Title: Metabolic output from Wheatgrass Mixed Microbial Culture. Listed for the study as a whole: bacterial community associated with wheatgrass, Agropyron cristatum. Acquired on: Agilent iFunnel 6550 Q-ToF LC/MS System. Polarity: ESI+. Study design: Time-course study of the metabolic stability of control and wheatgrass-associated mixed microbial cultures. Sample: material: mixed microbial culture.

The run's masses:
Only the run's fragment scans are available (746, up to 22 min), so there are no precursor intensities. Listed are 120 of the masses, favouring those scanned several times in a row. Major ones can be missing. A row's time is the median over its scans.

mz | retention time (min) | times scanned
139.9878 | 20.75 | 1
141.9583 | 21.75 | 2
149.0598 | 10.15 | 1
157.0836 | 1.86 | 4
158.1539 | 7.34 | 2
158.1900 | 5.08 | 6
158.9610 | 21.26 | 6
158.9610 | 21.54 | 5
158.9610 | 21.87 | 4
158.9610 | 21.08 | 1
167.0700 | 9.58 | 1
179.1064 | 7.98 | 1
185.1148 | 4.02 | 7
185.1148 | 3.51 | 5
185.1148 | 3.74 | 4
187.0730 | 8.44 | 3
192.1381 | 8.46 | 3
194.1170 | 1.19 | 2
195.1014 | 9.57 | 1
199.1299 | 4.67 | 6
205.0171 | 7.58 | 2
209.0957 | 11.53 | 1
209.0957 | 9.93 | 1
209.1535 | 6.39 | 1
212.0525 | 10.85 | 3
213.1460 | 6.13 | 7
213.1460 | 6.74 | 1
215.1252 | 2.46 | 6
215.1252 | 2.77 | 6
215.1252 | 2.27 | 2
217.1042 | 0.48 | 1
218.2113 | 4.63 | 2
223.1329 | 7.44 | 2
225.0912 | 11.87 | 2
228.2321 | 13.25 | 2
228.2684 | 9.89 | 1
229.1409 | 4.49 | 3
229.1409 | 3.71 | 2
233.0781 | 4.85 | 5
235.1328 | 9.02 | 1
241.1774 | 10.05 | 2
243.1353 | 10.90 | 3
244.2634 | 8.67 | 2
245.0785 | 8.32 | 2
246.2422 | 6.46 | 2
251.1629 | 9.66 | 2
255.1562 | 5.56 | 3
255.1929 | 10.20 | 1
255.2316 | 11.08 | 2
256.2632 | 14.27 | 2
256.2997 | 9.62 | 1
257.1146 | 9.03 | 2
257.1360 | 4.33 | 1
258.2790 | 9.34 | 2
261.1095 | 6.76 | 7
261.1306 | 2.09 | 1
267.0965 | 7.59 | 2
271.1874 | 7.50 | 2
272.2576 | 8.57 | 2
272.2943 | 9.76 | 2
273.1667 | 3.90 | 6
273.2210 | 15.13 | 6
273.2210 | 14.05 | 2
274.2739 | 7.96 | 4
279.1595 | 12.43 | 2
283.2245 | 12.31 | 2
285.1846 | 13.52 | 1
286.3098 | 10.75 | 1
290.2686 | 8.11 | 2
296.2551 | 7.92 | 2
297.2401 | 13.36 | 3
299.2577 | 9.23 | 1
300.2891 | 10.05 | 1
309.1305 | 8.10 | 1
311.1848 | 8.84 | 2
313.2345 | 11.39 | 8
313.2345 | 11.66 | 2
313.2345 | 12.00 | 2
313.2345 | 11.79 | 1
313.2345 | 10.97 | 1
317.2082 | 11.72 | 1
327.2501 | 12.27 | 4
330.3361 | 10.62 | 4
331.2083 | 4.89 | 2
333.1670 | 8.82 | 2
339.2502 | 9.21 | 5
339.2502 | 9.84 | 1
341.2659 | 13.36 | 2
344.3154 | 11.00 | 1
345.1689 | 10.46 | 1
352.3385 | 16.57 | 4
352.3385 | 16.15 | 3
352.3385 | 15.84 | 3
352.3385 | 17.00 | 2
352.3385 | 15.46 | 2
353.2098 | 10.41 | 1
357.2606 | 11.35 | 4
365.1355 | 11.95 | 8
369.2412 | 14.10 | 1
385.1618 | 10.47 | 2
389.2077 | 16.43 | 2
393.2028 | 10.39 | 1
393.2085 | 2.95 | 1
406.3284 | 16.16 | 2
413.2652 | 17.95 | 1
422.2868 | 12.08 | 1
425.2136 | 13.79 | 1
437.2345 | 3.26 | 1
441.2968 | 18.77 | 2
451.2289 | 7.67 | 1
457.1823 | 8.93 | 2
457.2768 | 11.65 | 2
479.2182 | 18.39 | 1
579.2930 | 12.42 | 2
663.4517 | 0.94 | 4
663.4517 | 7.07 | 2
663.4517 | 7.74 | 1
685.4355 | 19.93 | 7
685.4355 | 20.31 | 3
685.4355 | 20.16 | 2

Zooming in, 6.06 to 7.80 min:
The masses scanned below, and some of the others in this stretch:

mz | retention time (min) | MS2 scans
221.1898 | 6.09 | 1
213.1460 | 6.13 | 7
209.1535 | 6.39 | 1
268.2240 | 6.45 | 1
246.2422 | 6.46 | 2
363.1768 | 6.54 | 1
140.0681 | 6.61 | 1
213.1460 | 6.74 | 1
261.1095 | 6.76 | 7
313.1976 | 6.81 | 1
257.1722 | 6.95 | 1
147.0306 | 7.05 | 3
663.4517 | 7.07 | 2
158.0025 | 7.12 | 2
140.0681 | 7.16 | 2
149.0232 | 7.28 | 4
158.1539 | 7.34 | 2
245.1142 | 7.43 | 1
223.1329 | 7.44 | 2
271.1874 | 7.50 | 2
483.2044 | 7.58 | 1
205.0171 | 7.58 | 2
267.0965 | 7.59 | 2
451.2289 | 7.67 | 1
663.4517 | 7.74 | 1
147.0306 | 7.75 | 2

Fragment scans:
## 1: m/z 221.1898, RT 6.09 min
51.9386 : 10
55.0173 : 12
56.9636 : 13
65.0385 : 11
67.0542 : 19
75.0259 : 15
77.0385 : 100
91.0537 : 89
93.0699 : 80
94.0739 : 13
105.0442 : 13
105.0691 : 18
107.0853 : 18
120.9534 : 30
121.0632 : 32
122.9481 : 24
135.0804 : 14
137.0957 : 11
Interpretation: The ion is C15H25O+. (p = 1.00).
Peak assignments: 55.0173 C3H3O+ | 65.0385 C5H5+ | 67.0542 C5H7+ | 77.0385 C6H5+ | 91.0537 C7H7+ | 93.0699 C7H9+ | 105.0691 C8H9+ | 107.0853 C8H11+ | 135.0804 C9H11O+ | 137.0957 C9H13O+

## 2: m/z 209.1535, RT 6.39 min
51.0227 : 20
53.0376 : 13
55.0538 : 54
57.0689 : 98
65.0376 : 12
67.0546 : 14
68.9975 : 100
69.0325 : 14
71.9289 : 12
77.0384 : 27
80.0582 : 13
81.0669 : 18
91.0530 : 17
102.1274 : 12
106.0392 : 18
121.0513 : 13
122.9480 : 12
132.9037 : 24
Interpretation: The ion is C13H21O2+. (p = 0.99).
Peak assignments: 51.0227 C4H3+ | 53.0376 C4H5+ | 55.0538 C4H7+ | 57.0689 C4H9+ | 65.0376 C5H5+ | 67.0546 C5H7+ | 68.9975 C3HO2+ | 69.0325 C4H5O+ | 77.0384 C6H5+

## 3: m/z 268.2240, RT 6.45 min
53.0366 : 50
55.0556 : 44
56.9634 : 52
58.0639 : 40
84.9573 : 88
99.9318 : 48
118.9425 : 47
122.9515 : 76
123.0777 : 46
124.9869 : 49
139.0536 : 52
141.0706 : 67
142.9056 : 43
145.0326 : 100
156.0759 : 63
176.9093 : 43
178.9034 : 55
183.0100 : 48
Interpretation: The ion is C14H31NNaO2+. Another ion of the same compound would help confirm this. Much of the strong signal is not assigned to this ion.

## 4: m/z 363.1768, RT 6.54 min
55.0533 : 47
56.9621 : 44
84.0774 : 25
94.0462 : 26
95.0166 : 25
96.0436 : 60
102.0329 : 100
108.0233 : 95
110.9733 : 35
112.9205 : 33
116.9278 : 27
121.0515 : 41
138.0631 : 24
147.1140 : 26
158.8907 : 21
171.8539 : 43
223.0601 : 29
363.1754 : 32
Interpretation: Formula: undetermined. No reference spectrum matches.

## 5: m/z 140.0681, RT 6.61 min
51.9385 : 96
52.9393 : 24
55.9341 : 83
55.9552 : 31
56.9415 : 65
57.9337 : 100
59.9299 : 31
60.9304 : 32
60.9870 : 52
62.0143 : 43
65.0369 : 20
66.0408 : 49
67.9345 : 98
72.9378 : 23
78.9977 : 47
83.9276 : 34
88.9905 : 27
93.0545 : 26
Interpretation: Likely inorganic or metal-containing ion. (p = 0.80)

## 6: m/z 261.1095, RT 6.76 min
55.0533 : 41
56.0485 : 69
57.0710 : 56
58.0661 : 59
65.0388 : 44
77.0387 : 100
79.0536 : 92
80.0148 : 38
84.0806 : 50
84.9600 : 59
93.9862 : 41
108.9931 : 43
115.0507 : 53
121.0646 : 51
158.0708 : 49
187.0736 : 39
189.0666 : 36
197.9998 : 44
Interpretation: Neutral losses: C6H10O4 to 115.0507. Small ions: 158.0708 C9H8N3+, 121.0646 C8H9O+, 84.0806 C5H10N+, 79.0536 C6H7+, 77.0387 C6H5+, 65.0388 C5H5+. Formula: undetermined. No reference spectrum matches.

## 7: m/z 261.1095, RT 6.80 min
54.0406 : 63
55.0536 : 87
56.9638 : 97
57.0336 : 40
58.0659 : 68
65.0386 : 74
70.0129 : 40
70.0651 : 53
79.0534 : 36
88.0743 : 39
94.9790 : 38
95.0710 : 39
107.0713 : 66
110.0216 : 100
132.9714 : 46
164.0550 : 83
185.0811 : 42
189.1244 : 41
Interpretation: Small ions: 79.0534 C6H7+, 70.0651 C4H8N+, 65.0386 C5H5+, 57.0336 C3H5O+, 55.0536 C4H7+. Formula: undetermined. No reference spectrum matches.

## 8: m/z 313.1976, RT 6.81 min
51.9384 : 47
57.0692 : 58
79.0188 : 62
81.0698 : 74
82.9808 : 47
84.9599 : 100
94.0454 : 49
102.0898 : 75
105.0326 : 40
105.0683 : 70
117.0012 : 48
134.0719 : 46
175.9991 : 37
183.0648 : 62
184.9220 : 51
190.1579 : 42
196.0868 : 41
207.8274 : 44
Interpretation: Small ions: 81.0698 C6H9+, 57.0692 C4H9+. Formula: undetermined. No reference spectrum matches.

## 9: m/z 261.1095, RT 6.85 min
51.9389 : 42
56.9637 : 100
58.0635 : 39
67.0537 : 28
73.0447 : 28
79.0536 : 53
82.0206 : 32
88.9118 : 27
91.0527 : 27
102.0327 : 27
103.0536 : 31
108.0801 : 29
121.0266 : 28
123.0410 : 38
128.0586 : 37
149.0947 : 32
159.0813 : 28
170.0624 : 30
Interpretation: Ion formula probably C13H18NaO4+. Much of the strong signal is not assigned to this ion.

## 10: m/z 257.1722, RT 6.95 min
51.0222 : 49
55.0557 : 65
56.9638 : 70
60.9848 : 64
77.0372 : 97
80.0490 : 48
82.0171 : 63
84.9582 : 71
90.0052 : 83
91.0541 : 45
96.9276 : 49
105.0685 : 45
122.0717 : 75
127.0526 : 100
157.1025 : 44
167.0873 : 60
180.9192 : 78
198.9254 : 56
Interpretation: Small ions: 80.0490 C5H6N+, 51.0222 C4H3+. Formula: undetermined. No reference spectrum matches.

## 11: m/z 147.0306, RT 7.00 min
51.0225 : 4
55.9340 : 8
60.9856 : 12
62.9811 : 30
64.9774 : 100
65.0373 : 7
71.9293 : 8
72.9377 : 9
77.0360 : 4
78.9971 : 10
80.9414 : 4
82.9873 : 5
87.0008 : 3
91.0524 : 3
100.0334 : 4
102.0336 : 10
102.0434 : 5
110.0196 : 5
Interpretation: Likely inorganic or metal-containing ion. (p = 0.80)

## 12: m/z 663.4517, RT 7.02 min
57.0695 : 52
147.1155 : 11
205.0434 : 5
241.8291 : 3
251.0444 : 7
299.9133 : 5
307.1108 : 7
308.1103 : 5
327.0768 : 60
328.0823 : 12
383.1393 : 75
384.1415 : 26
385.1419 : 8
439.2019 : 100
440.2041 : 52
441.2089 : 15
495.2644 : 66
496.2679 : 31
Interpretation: [M+H]+ of C42H63O4P; probably Tris(2,4-di-tert-butylphenyl)phosphate, CC(C)(C)c1ccc(OP(=O)(Oc2ccc(C(C)(C)C)cc2C(C)(C)C)Oc2ccc(C(C)(C)C)cc2C(C)(C)C)c(C(C)(C)C)c1 or a near isomer. (p = 0.75).
Chance of each structure for C42H63O4P [M+H]+: Tris(2,4-di-tert-butylphenyl)phosphate, CC(C)(C)c1ccc(OP(=O)(Oc2ccc(C(C)(C)C)cc2C(C)(C)C)Oc2ccc(C(C)(C)C)cc2C(C)(C)C)c(C(C)(C)C)c1 (40%) | tris(3,5-ditert-butylphenyl) phosphate, CC(C)(C)c1cc(OP(=O)(Oc2cc(C(C)(C)C)cc(C(C)(C)C)c2)Oc2cc(C(C)(C)C)cc(C(C)(C)C)c2)cc(C(C)(C)C)c1 (3%) | other (57%)
Peak assignments: 57.0695 C4H9+ | 307.1108 C23H15O+ | 327.0768 C18H16O4P+ | 383.1393 C22H24O4P+ | 439.2019 C26H32O4P+ | 495.2644 C30H40O4P+

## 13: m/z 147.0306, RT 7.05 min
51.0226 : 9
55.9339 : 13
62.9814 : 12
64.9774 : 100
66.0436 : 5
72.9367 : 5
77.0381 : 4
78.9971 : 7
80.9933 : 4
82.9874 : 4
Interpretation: Likely inorganic or metal-containing ion. (p = 0.80)

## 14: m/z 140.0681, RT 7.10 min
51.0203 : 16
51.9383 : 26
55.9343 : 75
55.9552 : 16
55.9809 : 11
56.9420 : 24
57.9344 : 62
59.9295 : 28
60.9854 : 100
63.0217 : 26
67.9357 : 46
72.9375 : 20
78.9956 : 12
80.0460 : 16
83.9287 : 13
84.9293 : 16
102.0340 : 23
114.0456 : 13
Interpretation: Likely inorganic or metal-containing ion. (p = 0.80)

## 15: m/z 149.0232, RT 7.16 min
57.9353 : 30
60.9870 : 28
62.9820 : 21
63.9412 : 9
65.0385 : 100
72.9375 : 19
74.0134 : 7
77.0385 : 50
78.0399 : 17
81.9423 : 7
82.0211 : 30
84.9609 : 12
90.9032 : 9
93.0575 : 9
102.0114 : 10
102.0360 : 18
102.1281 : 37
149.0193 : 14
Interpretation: Ion formula probably C8H5O3+. Much of the strong signal is not assigned to this ion.

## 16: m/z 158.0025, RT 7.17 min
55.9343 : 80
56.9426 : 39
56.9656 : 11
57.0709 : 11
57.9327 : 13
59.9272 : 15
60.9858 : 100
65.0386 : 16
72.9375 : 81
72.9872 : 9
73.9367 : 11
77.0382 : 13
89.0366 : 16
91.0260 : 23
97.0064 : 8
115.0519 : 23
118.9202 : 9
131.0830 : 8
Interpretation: Likely inorganic or metal-containing ion. (p = 0.80)

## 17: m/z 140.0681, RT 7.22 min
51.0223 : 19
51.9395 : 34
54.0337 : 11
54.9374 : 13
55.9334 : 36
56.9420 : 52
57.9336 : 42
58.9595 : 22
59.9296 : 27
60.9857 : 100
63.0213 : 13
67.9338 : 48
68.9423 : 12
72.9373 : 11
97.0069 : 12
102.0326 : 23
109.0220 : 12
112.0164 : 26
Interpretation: Likely inorganic or metal-containing ion. (p = 0.80)

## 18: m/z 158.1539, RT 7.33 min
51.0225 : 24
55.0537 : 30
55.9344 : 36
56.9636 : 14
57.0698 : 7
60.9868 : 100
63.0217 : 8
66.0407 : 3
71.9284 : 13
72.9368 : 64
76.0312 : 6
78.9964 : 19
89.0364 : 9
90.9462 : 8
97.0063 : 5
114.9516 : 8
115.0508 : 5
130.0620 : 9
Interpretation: Ion formula probably C9H20NO+. This scan alone may not settle the call. Much of the strong signal is not assigned to this ion.

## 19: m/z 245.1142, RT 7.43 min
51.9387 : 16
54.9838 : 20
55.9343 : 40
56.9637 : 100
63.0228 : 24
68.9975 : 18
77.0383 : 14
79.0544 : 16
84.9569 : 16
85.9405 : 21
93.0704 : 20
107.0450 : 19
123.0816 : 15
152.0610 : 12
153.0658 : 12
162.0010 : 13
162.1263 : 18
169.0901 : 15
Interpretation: The ion is C13H18NaO3+. Another ion of the same compound would help confirm this. Much of the strong signal is not assigned to this ion.

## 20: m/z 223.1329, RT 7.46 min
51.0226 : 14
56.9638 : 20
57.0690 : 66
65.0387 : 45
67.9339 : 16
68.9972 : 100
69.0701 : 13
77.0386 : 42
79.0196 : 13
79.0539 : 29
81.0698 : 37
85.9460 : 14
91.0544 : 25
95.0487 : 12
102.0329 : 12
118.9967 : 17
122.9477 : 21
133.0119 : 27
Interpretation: Likely formula C13H18O3 ([M+H]+, ion C13H19O3+). (p = 0.94).
Peak assignments: 51.0226 C4H3+ | 57.0690 C4H9+ | 65.0387 C5H5+ | 68.9972 C3HO2+ | 69.0701 C5H9+ | 77.0386 C6H5+ | 79.0539 C6H7+ | 81.0698 C6H9+ | 91.0544 C7H7+ | 95.0487 C6H7O+

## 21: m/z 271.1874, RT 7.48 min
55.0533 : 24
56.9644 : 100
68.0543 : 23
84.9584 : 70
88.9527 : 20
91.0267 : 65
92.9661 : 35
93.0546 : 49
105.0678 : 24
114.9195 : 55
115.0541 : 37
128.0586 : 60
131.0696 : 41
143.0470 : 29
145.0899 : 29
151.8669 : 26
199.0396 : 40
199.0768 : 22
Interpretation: Small ions: 93.0546 C3H9O3+. Formula: undetermined. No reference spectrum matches.

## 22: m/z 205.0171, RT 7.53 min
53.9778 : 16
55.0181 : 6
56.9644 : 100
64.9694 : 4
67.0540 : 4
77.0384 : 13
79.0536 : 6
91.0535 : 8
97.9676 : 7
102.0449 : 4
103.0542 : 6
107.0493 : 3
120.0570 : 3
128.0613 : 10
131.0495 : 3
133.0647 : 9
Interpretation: Small ions: 79.0536 C6H7+, 77.0384 C6H5+, 55.0181 C3H3O+. Formula: undetermined. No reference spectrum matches.

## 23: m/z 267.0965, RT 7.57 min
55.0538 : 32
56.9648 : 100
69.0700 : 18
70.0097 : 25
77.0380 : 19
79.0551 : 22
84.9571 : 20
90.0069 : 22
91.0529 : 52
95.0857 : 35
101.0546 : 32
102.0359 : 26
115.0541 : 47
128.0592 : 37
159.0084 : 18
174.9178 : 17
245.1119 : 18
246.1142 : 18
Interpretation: Small ions: 115.0541 C9H7+, 95.0857 C7H11+, 77.0380 C6H5+, 69.0700 C5H9+, 55.0538 C4H7+. Formula: undetermined. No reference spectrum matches.

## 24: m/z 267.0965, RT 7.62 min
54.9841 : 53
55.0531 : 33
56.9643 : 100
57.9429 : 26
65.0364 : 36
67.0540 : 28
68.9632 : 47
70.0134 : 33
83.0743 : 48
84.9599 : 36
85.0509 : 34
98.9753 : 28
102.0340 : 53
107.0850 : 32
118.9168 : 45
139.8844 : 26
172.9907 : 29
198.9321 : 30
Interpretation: Small ions: 107.0850 C8H11+, 102.0340 C7H4N+, 67.0540 C5H7+. Formula: undetermined. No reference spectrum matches.

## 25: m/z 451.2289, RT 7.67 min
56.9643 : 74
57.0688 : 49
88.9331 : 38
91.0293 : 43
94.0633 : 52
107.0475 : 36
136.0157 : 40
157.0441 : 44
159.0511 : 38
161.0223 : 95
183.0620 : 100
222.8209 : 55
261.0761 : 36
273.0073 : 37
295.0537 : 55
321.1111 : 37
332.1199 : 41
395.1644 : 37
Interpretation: Neutral losses: C4H8 to 395.1644. Small ions: 91.0293 C5H3N2+. Formula: undetermined. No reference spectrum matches.

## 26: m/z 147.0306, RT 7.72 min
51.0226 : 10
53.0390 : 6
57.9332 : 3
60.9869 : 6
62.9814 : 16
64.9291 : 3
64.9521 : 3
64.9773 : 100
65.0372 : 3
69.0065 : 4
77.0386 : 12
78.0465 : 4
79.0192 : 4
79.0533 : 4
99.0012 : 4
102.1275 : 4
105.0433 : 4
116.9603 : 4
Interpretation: Likely inorganic or metal-containing ion. (p = 0.80)

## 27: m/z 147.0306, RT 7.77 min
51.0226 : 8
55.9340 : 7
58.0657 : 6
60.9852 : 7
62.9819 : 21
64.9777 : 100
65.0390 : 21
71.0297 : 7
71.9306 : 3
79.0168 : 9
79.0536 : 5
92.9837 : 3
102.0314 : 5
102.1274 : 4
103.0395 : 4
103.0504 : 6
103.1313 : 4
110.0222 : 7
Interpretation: Likely inorganic or metal-containing ion. (p = 0.80)

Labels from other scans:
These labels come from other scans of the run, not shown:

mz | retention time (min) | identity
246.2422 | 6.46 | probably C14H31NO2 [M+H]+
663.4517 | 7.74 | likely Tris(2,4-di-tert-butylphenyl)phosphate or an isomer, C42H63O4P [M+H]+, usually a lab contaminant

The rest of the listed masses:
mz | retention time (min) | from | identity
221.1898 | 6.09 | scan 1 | C15H25O+
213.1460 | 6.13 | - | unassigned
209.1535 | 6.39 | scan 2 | C13H21O2+
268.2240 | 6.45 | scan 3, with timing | probably [M+Na]+ of the molecule that gives 246.2422 (C14H31NO2)
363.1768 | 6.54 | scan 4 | unassigned
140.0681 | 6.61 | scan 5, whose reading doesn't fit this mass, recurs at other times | unassigned (perhaps background, or a peak's tail)
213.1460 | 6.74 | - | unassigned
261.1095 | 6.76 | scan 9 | tentatively C13H18NaO4+ (the spectrum may be mixed)
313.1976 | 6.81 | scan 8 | unassigned
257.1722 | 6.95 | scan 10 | unassigned
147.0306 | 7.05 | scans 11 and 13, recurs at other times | probably an inorganic or metal-containing ion (perhaps background, or a peak's tail)
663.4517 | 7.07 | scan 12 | likely Tris(2,4-di-tert-butylphenyl)phosphate or an isomer, C42H63O4P [M+H]+, usually a lab contaminant
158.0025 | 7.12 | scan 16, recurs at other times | probably an inorganic or metal-containing ion (perhaps background, or a peak's tail)
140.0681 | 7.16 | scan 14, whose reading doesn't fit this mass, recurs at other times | unassigned (perhaps background, or a peak's tail)
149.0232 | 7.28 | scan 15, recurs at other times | tentatively C8H5O3+ (the spectrum may be mixed) (perhaps background, or a peak's tail)
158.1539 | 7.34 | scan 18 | tentatively C9H20NO+ (the spectrum may be mixed)
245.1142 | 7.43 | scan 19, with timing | probably [M+Na]+ of the molecule that gives 223.1329 (C13H18O3)
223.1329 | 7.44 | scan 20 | probably C13H18O3 [M+H]+
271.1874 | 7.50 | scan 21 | unassigned
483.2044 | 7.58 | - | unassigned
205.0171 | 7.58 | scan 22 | unassigned
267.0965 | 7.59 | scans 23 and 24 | unassigned
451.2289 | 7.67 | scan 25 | unassigned
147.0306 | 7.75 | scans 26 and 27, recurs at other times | probably an inorganic or metal-containing ion (perhaps background, or a peak's tail)

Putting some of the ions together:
- At 6.46 min, 2 masses probably come from one molecule, C14H31NO2: 246.2422 [M+H]+ and 268.2240 [M+Na]+.
- At 7.44 min, 2 masses probably come from one molecule, C13H18O3: 223.1329 [M+H]+ and 245.1142 [M+Na]+.